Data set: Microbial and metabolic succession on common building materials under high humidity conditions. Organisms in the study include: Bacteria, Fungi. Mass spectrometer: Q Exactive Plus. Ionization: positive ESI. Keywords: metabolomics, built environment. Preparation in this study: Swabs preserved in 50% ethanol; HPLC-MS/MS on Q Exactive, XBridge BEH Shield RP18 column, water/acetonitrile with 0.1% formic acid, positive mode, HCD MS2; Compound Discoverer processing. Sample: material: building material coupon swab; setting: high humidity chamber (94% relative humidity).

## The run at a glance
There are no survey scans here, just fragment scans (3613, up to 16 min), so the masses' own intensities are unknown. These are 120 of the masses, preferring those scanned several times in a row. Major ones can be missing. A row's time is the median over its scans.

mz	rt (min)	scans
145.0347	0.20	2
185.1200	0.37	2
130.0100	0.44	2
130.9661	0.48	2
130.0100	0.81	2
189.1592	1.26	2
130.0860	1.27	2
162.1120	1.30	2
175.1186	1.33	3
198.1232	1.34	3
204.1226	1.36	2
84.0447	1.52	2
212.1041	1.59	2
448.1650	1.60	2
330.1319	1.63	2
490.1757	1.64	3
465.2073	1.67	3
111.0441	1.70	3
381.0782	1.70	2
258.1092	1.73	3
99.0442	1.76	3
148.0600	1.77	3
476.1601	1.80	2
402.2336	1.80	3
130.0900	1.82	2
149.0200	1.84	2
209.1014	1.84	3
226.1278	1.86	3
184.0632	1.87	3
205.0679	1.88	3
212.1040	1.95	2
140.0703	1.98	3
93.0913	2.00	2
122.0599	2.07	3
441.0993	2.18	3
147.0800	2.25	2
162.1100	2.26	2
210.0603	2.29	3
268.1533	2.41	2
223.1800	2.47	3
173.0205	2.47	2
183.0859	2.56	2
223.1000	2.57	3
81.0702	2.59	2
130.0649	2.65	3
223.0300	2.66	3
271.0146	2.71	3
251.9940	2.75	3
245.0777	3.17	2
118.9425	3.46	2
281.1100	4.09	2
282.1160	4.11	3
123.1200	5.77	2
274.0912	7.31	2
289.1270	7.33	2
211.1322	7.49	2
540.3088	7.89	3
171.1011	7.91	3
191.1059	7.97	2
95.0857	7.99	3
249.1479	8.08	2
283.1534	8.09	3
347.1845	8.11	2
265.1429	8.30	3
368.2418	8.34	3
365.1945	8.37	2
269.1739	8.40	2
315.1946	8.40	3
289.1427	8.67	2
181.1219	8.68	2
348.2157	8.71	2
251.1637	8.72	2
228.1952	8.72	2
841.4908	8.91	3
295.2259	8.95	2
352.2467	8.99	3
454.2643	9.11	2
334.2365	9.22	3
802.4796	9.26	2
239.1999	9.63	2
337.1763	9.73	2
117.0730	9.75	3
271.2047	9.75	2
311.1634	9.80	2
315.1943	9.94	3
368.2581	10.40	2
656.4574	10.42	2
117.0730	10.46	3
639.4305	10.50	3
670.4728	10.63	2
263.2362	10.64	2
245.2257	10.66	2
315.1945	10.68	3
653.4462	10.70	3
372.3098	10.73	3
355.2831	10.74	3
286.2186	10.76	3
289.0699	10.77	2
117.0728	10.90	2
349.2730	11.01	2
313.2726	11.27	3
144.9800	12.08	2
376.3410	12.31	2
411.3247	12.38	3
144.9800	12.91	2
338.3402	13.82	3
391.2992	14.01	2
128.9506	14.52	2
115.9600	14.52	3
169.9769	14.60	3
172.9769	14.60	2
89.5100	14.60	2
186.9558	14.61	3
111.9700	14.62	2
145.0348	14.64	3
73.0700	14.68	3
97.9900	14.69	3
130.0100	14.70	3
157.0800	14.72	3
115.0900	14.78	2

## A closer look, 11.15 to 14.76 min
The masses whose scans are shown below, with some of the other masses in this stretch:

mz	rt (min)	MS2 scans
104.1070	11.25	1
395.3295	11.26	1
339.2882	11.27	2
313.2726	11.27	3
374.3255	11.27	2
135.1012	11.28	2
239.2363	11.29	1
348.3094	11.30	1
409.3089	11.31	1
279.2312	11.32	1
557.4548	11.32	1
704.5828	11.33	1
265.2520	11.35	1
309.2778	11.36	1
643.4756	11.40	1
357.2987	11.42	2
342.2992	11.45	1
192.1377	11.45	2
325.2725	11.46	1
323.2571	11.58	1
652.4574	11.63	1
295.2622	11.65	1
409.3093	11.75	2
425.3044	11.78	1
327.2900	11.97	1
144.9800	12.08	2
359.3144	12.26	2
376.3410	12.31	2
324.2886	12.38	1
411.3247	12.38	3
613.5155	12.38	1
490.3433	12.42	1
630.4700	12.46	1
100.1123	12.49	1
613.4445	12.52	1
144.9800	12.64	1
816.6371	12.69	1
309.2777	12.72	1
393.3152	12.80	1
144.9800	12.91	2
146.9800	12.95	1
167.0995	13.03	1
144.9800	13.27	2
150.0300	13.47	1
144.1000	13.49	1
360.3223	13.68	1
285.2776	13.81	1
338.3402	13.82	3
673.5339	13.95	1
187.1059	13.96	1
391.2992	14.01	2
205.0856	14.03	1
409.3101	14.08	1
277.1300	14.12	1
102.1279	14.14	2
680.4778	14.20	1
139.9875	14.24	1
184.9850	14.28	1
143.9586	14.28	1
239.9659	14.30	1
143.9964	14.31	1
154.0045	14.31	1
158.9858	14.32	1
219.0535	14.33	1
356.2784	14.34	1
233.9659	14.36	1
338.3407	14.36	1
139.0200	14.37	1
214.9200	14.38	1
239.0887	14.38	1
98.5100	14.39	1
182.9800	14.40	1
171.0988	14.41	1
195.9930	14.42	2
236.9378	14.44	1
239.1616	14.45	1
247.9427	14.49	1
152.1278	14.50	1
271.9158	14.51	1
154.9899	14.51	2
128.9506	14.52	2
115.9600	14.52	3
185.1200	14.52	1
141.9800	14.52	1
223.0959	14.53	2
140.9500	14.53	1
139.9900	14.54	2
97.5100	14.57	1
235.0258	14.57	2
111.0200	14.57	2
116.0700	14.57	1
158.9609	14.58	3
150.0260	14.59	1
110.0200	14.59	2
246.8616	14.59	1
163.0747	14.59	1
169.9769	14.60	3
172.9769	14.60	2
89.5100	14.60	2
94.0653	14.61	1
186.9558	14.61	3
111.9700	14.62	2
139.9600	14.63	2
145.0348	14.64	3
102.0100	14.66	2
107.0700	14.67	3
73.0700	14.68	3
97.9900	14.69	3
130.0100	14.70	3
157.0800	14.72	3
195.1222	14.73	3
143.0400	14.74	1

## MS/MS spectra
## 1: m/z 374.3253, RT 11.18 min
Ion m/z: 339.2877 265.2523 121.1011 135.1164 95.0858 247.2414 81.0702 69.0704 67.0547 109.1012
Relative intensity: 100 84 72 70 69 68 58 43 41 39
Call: MG 18:1, C21H40O4, [M+NH4]+ (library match).
Peak formulas, by exact mass:
  81.0702: C6H9+
  95.0858: C7H11+
  109.1012: C8H13+
  121.1011: C9H13+
  135.1164: C10H15+
  247.2414: C18H31+
  265.2523: C18H33O+

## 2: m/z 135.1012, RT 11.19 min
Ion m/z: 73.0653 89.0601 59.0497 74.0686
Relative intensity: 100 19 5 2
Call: Composition C6H15O3+; not identified further. (p = 1.00).
Peak formulas, by exact mass:
  59.0497: C3H7O+ loss of C3H8O2
  73.0653: C4H9O+ loss of C2H6O2
  89.0601: C4H9O2+ loss of C2H6O

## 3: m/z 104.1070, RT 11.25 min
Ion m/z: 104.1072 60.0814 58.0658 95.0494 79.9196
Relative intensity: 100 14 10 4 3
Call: Tentatively Choline, C[N+](C)(C)CCO or a related isomer (C5H14NO, [M]+). (p = 0.60).
Ranked candidates for C5H14NO [M]+:
  Choline, C[N+](C)(C)CCO: 0.49
  none of these: 0.51
Peak formulas, by exact mass:
  58.0658: C3H8N+ loss of C2H6O
  60.0814: C3H10N+ loss of C2H4O
  104.1072: C5H14NO+ (precursor)

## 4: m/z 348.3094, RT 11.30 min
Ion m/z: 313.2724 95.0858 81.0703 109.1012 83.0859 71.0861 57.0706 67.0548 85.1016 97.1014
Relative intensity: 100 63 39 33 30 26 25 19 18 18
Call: Composition C19H42NO4+; not identified further. (p = 1.00).
Peak formulas, by exact mass:
  57.0706: C4H9+
  67.0548: C5H7+
  71.0861: C5H11+
  81.0703: C6H9+
  83.0859: C6H11+
  85.1016: C6H13+
  95.0858: C7H11+
  97.1014: C7H13+
  109.1012: C8H13+

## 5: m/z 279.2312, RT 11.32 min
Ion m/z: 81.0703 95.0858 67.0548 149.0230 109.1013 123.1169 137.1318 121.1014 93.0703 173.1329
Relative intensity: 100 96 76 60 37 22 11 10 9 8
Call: Composition C18H31O2+; not identified further. (p = 1.00). Class: Fatty Acyls.
Peak formulas, by exact mass:
  67.0548: C5H7+
  81.0703: C6H9+
  93.0703: C7H9+
  95.0858: C7H11+
  109.1013: C8H13+
  121.1014: C9H13+
  123.1169: C9H15+
  137.1318: C10H17+

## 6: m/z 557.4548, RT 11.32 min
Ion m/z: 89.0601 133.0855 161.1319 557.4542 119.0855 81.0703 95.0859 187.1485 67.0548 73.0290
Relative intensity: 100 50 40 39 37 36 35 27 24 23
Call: Composition C36H61O4+; not identified further. (p = 0.91).
Peak formulas, by exact mass:
  67.0548: C5H7+
  73.0290: C3H5O2+
  81.0703: C6H9+
  95.0859: C7H11+
  119.0855: C9H11+
  161.1319: C12H17+
  187.1485: C14H19+
  557.4542: C36H61O4+ (precursor)

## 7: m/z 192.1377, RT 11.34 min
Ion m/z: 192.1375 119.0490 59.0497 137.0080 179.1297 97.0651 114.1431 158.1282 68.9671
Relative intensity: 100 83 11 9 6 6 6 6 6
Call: Composition C12H18NO+; not identified further. (p = 1.00). Class: Benzene and substituted derivatives.
Peak formulas, by exact mass:
  59.0497: C3H7O+
  97.0651: C6H9O+ loss of C6H9N
  119.0490: C8H7O+ loss of C4H11N
  192.1375: C12H18NO+ (precursor)

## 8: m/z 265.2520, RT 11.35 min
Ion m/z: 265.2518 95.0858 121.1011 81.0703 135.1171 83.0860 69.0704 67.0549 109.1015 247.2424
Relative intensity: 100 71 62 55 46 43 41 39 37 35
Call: Composition C18H33O+; not identified further. (p = 1.00).
Peak formulas, by exact mass:
  67.0549: C5H7+
  69.0704: C5H9+
  81.0703: C6H9+
  83.0860: C6H11+
  95.0858: C7H11+
  109.1015: C8H13+
  121.1011: C9H13+
  135.1171: C10H15+
  247.2424: C18H31+ loss of H2O
  265.2518: C18H33O+ (precursor)

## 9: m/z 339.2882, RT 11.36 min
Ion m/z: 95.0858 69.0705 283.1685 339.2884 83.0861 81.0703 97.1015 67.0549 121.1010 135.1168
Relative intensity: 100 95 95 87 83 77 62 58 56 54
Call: Appears at about the same time as scan 1, and the two masses fit one molecule, C21H40O4, as [M+NH4]+ there and [M+H-H2O]+ here. So this ion is probably C21H39O3+.
Peak formulas, by exact mass:
  67.0549: C5H7+
  69.0705: C5H9+
  81.0703: C6H9+
  83.0861: C6H11+
  95.0858: C7H11+
  97.1015: C7H13+
  121.1010: C9H13+
  135.1168: C10H15+
  339.2884: C21H39O3+ (precursor)

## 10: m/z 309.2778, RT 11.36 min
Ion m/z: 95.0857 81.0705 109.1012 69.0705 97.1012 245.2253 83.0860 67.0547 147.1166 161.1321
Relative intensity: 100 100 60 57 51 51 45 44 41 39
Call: Composition C20H37O2+; not identified further. (p = 1.00). Class: Fatty Acyls.
Peak formulas, by exact mass:
  67.0547: C5H7+
  69.0705: C5H9+
  81.0705: C6H9+
  83.0860: C6H11+
  95.0857: C7H11+
  97.1012: C7H13+
  109.1012: C8H13+
  147.1166: C11H15+
  161.1321: C12H17+

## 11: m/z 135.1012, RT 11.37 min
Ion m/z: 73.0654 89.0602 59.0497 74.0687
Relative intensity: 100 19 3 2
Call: Composition C6H15O3+; not identified further. (p = 1.00).
Peak formulas, by exact mass:
  73.0654: C4H9O+ loss of C2H6O2
  89.0602: C4H9O2+ loss of C2H6O

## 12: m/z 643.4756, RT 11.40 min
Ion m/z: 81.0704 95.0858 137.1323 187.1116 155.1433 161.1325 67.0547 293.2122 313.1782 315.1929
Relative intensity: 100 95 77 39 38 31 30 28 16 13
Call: Best ion formula, uncertain: C36H67O9+. (p = 0.59).
Peak formulas, by exact mass:
  67.0547: C5H7+
  81.0704: C6H9+
  95.0858: C7H11+
  137.1323: C10H17+
  155.1433: C10H19O+
  161.1325: C12H17+
  187.1116: C13H15O+
  293.2122: C18H29O3+

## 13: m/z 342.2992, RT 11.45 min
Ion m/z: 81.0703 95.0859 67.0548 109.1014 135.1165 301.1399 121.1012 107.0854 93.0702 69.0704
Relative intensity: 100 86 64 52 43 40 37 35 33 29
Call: C20H40NO3+; most likely C20H36O3 as [M+NH4]+. No structure assigned. (p = 0.96).
Peak formulas, by exact mass:
  67.0548: C5H7+
  69.0704: C5H9+
  81.0703: C6H9+
  93.0702: C7H9+
  95.0859: C7H11+
  107.0854: C8H11+
  109.1014: C8H13+
  121.1012: C9H13+
  135.1165: C10H15+

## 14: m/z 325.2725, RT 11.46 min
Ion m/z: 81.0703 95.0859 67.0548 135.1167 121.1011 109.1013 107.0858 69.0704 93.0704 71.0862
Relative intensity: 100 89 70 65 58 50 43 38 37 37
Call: Comes out with scan 13, and the two masses fit one molecule, C20H36O3, as [M+NH4]+ there and [M+H]+ here. That would make the ion C20H37O3+.
Peak formulas, by exact mass:
  67.0548: C5H7+
  69.0704: C5H9+
  71.0862: C5H11+
  81.0703: C6H9+
  93.0704: C7H9+
  95.0859: C7H11+
  107.0858: C8H11+
  109.1013: C8H13+
  121.1011: C9H13+
  135.1167: C10H15+

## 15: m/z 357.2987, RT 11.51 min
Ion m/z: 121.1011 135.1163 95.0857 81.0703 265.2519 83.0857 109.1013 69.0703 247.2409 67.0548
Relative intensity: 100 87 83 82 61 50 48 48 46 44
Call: Lipid MG 18:1 (C21H40O4, [M+H]+); chains and positions are not fixed. (p = 0.96).
Peak formulas, by exact mass:
  67.0548: C5H7+
  69.0703: C5H9+
  81.0703: C6H9+
  83.0857: C6H11+
  95.0857: C7H11+
  109.1013: C8H13+
  121.1011: C9H13+
  135.1163: C10H15+
  265.2519: C18H33O+ loss of C3H8O3

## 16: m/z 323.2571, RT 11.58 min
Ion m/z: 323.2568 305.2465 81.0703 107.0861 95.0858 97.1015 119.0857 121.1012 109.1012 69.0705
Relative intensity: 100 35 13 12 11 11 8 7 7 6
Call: C20H35O3+; most likely C20H34O3 as [M+H]+. No structure assigned. (p = 0.84).
Ranked candidates for C20H34O3 [M+H]+:
  CCCc1oc(CCCCCCCCCCC(=O)O)c(C)c1C: 0.19
  CCCCCc1oc(CCCCCCCCC(=O)O)c(C)c1C: 0.10
  none of these: 0.71
Peak formulas, by exact mass:
  69.0705: C5H9+
  81.0703: C6H9+
  95.0858: C7H11+
  97.1015: C7H13+
  107.0861: C8H11+
  109.1012: C8H13+
  119.0857: C9H11+
  121.1012: C9H13+
  305.2465: C20H33O2+ loss of H2O
  323.2568: C20H35O3+ (precursor)

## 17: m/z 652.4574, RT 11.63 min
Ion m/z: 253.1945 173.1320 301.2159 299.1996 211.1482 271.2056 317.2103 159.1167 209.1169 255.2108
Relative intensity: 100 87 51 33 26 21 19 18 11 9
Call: C40H62NO6+; most likely C40H58O6 as [M+NH4]+. No structure assigned. (p = 0.96).
Peak formulas, by exact mass:
  159.1167: C12H15+
  173.1320: C13H17+
  209.1169: C12H17O3+
  211.1482: C16H19+
  253.1945: C19H25+
  255.2108: C19H27+
  271.2056: C19H27O+
  299.1996: C20H27O2+
  301.2159: C20H29O2+
  317.2103: C20H29O3+

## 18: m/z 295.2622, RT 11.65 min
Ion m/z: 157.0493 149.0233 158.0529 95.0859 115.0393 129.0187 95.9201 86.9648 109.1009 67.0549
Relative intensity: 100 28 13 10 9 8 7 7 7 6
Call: Composition C19H35O2+; not identified further. This ion alone may not settle the call. Much of the strong signal is not assigned to this ion.

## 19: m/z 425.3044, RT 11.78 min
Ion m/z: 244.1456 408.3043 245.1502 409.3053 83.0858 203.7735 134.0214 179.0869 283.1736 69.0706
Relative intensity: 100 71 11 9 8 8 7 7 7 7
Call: C28H41O3+; most likely C28H40O3 as [M+H]+. No structure assigned. This scan alone may not settle the call. (p = 0.85).
Ranked candidates for C28H40O3 [M+H]+:
  CC(C)C(C)C=CC(C)C1CCC2(OO)C3=C(CCC12C)C1(C)CCC(=O)C=C1C=C3: 0.15
  none of these: 0.85
Peak formulas, by exact mass:
  69.0706: C5H9+
  83.0858: C6H11+
  244.1456: C16H20O2+•
  408.3043: C28H40O2+•

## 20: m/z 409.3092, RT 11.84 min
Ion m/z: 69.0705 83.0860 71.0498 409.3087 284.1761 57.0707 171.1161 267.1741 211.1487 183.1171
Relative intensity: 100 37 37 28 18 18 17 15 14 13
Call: Composition C28H41O2+; not identified further. (p = 0.97).
Ranked candidates for C28H40O2 [M+H]+:
  Tricholimbrin C, Cc1c2c(cc3c1CCC1(C)C3C(=O)CC1C(C)C=CC(C)C(C)C)CCC(O)C2: 0.07
  Citreoanthrasteroide A, Cc1c2c(cc3c1C(=O)CC1(C)C3CCC1C(C)C=CC(C)C(C)C)CCC(O)C2: 0.03
  none of these: 0.90
Peak formulas, by exact mass:
  57.0707: C4H9+
  69.0705: C5H9+
  71.0498: C4H7O+
  83.0860: C6H11+
  171.1161: C13H15+
  183.1171: C14H15+
  211.1487: C16H19+
  267.1741: C19H23O+
  284.1761: C19H24O2+•
  409.3087: C28H41O2+ (precursor)

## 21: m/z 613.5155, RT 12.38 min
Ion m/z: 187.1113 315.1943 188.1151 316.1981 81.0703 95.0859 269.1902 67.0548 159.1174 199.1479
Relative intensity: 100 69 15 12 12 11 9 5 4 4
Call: Low-mass fragments fit 95.0859 C7H11+, 81.0703 C6H9+. Ranked ion formulas (unconfirmed): C35H69N2O6+ 0.13.

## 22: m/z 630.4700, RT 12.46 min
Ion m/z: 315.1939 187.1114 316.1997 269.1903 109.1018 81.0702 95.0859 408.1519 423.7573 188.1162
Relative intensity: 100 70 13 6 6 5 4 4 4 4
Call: Best ion formula, uncertain: C38H64NO6+. This ion alone may not settle the call.

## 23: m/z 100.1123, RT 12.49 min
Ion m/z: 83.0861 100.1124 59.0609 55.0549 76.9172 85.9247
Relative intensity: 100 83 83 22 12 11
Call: Composition C6H14N+; not identified further. This scan alone may not settle the call. (p = 0.98).
Peak formulas, by exact mass:
  55.0549: C4H7+ loss of C2H7N
  83.0861: C6H11+ loss of NH3
  100.1124: C6H14N+ (precursor)

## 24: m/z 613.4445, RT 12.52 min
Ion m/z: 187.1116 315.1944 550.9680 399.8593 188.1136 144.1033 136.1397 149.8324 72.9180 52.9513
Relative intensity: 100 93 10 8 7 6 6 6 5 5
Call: C38H61O6+; most likely C38H60O6 as [M+H]+. No structure assigned. This scan alone may not settle the call. (p = 0.83).
Peak formulas, by exact mass:
  187.1116: C13H15O+
  315.1944: C20H27O3+

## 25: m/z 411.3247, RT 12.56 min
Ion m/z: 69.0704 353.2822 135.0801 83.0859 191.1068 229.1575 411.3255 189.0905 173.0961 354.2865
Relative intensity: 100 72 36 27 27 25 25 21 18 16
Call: C28H43O2+; most likely C28H42O2 as [M+H]+. No structure assigned. (p = 0.86).
Ranked candidates for C28H42O2 [M+H]+:
  CC(C)C(C)C=CC(C)C1CCC2C3=C(CCC21C)C1(C)CCC(O)CC1=CC3=O: 0.10
  none of these: 0.90
Peak formulas, by exact mass:
  69.0704: C5H9+
  83.0859: C6H11+
  135.0801: C9H11O+
  173.0961: C12H13O+
  189.0905: C12H13O2+
  191.1068: C12H15O2+
  411.3255: C28H43O2+ (precursor)

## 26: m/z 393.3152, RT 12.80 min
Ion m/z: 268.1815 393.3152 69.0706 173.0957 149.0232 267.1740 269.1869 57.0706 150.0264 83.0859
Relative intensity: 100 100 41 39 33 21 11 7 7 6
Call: Best ion formula, uncertain: C28H41O+. This scan alone may not settle the call. (p = 0.66).
Ranked candidates for C28H40O [M+H]+:
  Ergosta-4,6,8(14),22-tetraen-3-one, CC(C)C(C)C=CC(C)C1CCC2=C3C=CC4=CC(=O)CCC4(C)C3CCC21C: 0.41
  none of these: 0.59
Peak formulas, by exact mass:
  57.0706: C4H9+
  69.0706: C5H9+
  83.0859: C6H11+
  173.0957: C12H13O+
  267.1740: C19H23O+
  268.1815: C19H24O+•
  393.3152: C28H41O+ (precursor)

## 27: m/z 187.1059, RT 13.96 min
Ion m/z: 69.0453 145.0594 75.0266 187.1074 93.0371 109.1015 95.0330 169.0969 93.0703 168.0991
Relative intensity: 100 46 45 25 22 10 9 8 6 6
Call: Precursor loses C3H6 to 145.0594.

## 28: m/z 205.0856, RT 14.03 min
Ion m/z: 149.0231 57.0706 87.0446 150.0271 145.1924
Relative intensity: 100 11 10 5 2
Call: [M+H-H2O]+ of C12H14O4; best candidate, uncertain: Monobutyl phthalate, CCCCOC(=O)c1ccccc1C(=O)O. (p = 0.66).
Ranked candidates for C12H14O4 [M+H-H2O]+:
  Monobutyl phthalate, CCCCOC(=O)c1ccccc1C(=O)O: 0.66
  none of these: 0.34
Peak formulas, by exact mass:
  57.0706: C4H9+
  87.0446: C4H7O2+
  149.0231: C8H5O3+ loss of C4H8

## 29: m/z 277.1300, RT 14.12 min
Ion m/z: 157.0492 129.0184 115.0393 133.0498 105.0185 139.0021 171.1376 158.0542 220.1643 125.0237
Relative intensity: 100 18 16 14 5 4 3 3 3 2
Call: Low-mass fragments fit 133.0498 C5H9O4+, 115.0393 C5H7O3+.

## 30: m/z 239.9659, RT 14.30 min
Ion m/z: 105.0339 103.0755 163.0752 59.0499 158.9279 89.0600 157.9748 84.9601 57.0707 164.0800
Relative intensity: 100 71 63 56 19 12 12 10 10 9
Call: Not annotated.

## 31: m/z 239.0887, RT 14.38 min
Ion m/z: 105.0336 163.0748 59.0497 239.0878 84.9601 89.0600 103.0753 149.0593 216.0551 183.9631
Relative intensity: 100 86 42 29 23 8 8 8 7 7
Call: Tentatively Lactone G (AA-DEG), O=C1CCCCC(=O)OCCOCCO1 or a related isomer (C10H16O5, [M+Na]+). This ion alone may not settle the call. (p = 0.50).
Peak formulas, by exact mass:
  59.0497: C3H7O+
  89.0600: C4H9O2+
  103.0753: C5H11O2+
  105.0336: C7H5O+
  149.0593: C9H9O2+
  163.0748: C10H11O2+
  239.0878: C10H16NaO5+ (precursor)

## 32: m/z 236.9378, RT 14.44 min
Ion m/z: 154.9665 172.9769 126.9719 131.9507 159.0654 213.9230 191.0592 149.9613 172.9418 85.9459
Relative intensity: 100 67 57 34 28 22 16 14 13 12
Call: Reads as inorganic or metal-containing ion. (p = 0.80)

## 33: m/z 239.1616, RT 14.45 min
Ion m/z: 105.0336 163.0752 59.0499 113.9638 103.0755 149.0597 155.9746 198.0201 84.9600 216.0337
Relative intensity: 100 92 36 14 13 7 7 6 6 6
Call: Best ion formula, uncertain: C12H24NaO3+. This spectrum alone may not be enough to confirm it.

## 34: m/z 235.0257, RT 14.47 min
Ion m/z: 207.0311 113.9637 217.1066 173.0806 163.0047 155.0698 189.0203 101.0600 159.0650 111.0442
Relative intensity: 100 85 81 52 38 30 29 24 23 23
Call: Probably not a sample metabolite as such: iron adduct ion, FeC7H15O5+. (p = 0.90)

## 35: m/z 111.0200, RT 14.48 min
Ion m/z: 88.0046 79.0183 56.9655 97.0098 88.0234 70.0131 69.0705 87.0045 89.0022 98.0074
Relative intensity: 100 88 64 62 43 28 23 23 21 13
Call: Unassigned.

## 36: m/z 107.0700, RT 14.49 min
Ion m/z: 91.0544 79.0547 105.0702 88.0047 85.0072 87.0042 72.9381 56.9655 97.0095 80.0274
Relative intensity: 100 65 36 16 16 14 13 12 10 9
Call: C4H11O3+; most likely C4H10O3 as [M+H]+. No structure assigned. Much of the strong signal is not assigned to this ion.

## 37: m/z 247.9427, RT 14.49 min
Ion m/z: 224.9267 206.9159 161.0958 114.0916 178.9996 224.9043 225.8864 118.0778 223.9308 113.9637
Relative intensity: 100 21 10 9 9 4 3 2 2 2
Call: Probably not a sample metabolite as such: iron adduct ion, FeC6H8O5S+. (p = 0.64)

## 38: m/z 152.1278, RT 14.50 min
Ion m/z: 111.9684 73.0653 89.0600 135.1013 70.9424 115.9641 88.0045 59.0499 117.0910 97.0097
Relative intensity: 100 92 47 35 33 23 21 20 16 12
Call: Composition C6H18NO3+; not identified further. (p = 1.00).
Peak formulas, by exact mass:
  59.0499: C3H7O+
  73.0653: C4H9O+
  89.0600: C4H9O2+
  117.0910: C6H13O2+ loss of H2O + NH3
  135.1013: C6H15O3+ loss of NH3

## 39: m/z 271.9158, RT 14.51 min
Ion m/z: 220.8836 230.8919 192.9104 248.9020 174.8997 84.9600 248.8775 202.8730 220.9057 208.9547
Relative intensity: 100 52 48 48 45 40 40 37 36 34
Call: Reads as inorganic or metal-containing ion. (p = 0.80)

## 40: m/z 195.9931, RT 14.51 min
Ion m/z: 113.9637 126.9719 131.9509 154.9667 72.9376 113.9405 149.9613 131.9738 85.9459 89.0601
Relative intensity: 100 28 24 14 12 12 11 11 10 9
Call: Reads as inorganic or metal-containing ion. (p = 0.80)

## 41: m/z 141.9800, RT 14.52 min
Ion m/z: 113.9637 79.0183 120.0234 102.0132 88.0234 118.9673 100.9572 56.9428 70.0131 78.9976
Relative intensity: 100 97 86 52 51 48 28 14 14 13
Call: Reads as inorganic or metal-containing ion. This scan alone may not settle the call. (p = 0.78)

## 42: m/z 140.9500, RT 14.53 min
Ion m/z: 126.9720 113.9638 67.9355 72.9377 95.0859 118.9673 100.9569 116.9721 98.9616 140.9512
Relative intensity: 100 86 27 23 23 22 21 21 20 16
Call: Reads as inorganic or metal-containing ion. (p = 0.80)

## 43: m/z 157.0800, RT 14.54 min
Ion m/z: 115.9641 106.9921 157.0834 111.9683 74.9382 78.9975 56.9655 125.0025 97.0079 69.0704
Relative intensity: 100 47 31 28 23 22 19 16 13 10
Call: Low-mass fragments fit 69.0704 C5H9+.

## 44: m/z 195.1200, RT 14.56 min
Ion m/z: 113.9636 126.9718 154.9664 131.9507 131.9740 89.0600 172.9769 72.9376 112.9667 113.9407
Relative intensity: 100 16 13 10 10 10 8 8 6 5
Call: Reads as inorganic or metal-containing ion. (p = 0.80)

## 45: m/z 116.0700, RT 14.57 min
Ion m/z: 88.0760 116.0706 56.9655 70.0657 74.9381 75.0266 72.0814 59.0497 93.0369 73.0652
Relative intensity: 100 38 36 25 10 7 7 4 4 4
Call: C5H10NO2+; most likely C5H9NO2 as [M+H]+. No structure assigned. (p = 0.87).
Peak formulas, by exact mass:
  59.0497: C3H7O+ loss of C2H3NO
  70.0657: C4H8N+ loss of CH2O2
  72.0814: C4H10N+ loss of CO2
  88.0760: C4H10NO+ loss of CO
  116.0706: C5H10NO2+ (precursor)

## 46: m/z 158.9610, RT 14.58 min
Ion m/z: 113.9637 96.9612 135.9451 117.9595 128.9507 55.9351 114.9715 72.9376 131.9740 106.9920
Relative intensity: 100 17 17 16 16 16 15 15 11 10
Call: Reads as inorganic or metal-containing ion. (p = 0.80)

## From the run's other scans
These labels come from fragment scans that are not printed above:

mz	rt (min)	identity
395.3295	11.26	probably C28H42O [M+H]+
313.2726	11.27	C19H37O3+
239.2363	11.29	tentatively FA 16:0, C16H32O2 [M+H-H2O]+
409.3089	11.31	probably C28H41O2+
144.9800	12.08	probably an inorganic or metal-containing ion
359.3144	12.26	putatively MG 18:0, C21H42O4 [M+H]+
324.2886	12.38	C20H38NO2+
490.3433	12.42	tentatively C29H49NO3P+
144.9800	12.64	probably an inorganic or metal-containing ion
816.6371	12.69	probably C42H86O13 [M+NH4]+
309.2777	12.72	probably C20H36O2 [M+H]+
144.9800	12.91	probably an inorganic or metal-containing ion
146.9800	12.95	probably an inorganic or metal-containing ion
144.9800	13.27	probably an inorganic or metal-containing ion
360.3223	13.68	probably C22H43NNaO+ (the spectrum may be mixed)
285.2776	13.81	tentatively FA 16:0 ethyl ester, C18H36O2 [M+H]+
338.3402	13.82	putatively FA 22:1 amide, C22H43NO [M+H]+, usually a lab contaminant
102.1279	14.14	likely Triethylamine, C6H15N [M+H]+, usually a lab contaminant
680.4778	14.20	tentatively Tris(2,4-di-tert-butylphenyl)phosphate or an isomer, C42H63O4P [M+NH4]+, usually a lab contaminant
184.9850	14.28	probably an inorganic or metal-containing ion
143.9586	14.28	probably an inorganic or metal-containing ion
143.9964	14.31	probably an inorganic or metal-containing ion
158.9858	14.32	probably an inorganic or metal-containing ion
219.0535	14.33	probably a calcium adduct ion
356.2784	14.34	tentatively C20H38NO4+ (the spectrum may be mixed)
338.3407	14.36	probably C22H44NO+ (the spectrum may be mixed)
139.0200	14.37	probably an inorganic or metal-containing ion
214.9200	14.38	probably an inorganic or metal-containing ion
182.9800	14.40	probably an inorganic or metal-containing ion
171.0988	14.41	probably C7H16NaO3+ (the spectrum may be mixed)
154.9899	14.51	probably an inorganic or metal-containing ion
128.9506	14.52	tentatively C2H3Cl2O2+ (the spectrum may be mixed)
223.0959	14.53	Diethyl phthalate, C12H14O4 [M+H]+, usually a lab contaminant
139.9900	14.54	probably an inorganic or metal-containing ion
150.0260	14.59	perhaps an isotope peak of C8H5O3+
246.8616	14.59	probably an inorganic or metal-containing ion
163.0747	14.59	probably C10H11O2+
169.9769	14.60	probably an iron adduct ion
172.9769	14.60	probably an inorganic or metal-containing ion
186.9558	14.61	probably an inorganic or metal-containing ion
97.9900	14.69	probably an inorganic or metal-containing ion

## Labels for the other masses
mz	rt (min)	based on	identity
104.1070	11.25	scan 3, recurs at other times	tentatively Choline or an isomer, C5H14NO [M]+ (perhaps background, or a peak's tail)
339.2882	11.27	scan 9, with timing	probably [M+H-H2O]+ of the molecule that gives 374.3255 (putatively MG 18:1)
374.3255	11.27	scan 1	putatively MG 18:1, C21H40O4 [M+NH4]+
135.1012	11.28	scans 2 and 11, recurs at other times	C6H15O3+ (perhaps background, or a peak's tail)
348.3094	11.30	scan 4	C19H42NO4+
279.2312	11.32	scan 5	C18H31O2+
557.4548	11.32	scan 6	C36H61O4+
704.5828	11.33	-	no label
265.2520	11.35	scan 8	C18H33O+
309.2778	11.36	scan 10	C20H37O2+
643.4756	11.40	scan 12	tentatively C36H67O9+
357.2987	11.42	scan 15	MG 18:1, C21H40O4 [M+H]+
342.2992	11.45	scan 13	probably C20H36O3 [M+NH4]+
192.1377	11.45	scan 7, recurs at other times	C12H18NO+ (perhaps background, or a peak's tail)
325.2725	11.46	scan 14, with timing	probably [M+H]+ of the molecule that gives 342.2992 (C20H36O3)
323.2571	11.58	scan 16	probably C20H34O3 [M+H]+
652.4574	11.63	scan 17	probably C40H58O6 [M+NH4]+
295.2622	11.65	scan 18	probably C19H35O2+ (the spectrum may be mixed)
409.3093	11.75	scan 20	C28H41O2+
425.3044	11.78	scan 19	probably C28H40O3 [M+H]+
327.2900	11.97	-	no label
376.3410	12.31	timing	probably [M+NH4]+ of the molecule that gives 359.3144 (putatively MG 18:0)
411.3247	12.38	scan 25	probably C28H42O2 [M+H]+
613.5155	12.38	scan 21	no label
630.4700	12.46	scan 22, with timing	probably [M+NH4]+ of the molecule that gives 613.4445 (C38H60O6)
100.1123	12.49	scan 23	probably C6H14N+
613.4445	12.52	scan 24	probably C38H60O6 [M+H]+
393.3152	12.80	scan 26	tentatively C28H41O+
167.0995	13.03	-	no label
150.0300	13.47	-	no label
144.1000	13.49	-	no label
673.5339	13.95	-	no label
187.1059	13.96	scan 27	no label
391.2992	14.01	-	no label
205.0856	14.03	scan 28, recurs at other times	tentatively Monobutyl phthalate, C12H14O4 [M+H-H2O]+, usually a lab contaminant (perhaps background, or a peak's tail)
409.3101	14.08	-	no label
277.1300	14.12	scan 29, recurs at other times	no label (perhaps background, or a peak's tail)
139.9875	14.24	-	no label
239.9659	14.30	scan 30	no label
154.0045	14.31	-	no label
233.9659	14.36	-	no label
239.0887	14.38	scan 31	tentatively Lactone G (AA-DEG) or an isomer, C10H16O5 [M+Na]+, usually a lab contaminant
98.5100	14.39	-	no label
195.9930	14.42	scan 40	probably an inorganic or metal-containing ion
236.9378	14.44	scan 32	probably an inorganic or metal-containing ion
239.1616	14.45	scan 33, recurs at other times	tentatively C12H24NaO3+ (perhaps background, or a peak's tail)
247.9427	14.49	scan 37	probably an iron adduct ion
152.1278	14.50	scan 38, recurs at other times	C6H18NO3+ (perhaps background, or a peak's tail)
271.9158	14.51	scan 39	probably an inorganic or metal-containing ion
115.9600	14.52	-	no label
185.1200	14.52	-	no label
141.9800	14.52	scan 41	probably an inorganic or metal-containing ion
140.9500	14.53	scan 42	probably an inorganic or metal-containing ion
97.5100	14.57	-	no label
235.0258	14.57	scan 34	probably an iron adduct ion
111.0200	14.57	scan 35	no label
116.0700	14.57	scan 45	probably C5H9NO2 [M+H]+
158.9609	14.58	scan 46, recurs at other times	probably an inorganic or metal-containing ion (perhaps background, or a peak's tail)
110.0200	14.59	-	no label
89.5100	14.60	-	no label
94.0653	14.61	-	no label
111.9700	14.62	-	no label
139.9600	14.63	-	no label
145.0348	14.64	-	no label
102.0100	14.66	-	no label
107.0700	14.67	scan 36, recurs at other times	probably C4H10O3 [M+H]+ (the spectrum may be mixed) (perhaps background, or a peak's tail)
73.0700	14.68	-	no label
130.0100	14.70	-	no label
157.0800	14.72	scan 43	no label
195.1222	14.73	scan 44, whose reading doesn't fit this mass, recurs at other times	no label (perhaps background, or a peak's tail)
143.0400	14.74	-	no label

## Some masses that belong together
- At 11.27 min, 2 masses probably come from one molecule, putatively MG 18:1 (C21H40O4): 374.3255 [M+NH4]+ and 339.2882 [M+H-H2O]+.
- At 11.45 min, 2 masses probably come from one molecule, C20H36O3: 342.2992 [M+NH4]+ and 325.2725 [M+H]+.
- At 12.26 min, 2 masses probably come from one molecule, putatively MG 18:0 (C21H42O4): 359.3144 [M+H]+ and 376.3410 [M+NH4]+.
- At 12.52 min, 2 masses probably come from one molecule, C38H60O6: 613.4445 [M+H]+ and 630.4700 [M+NH4]+.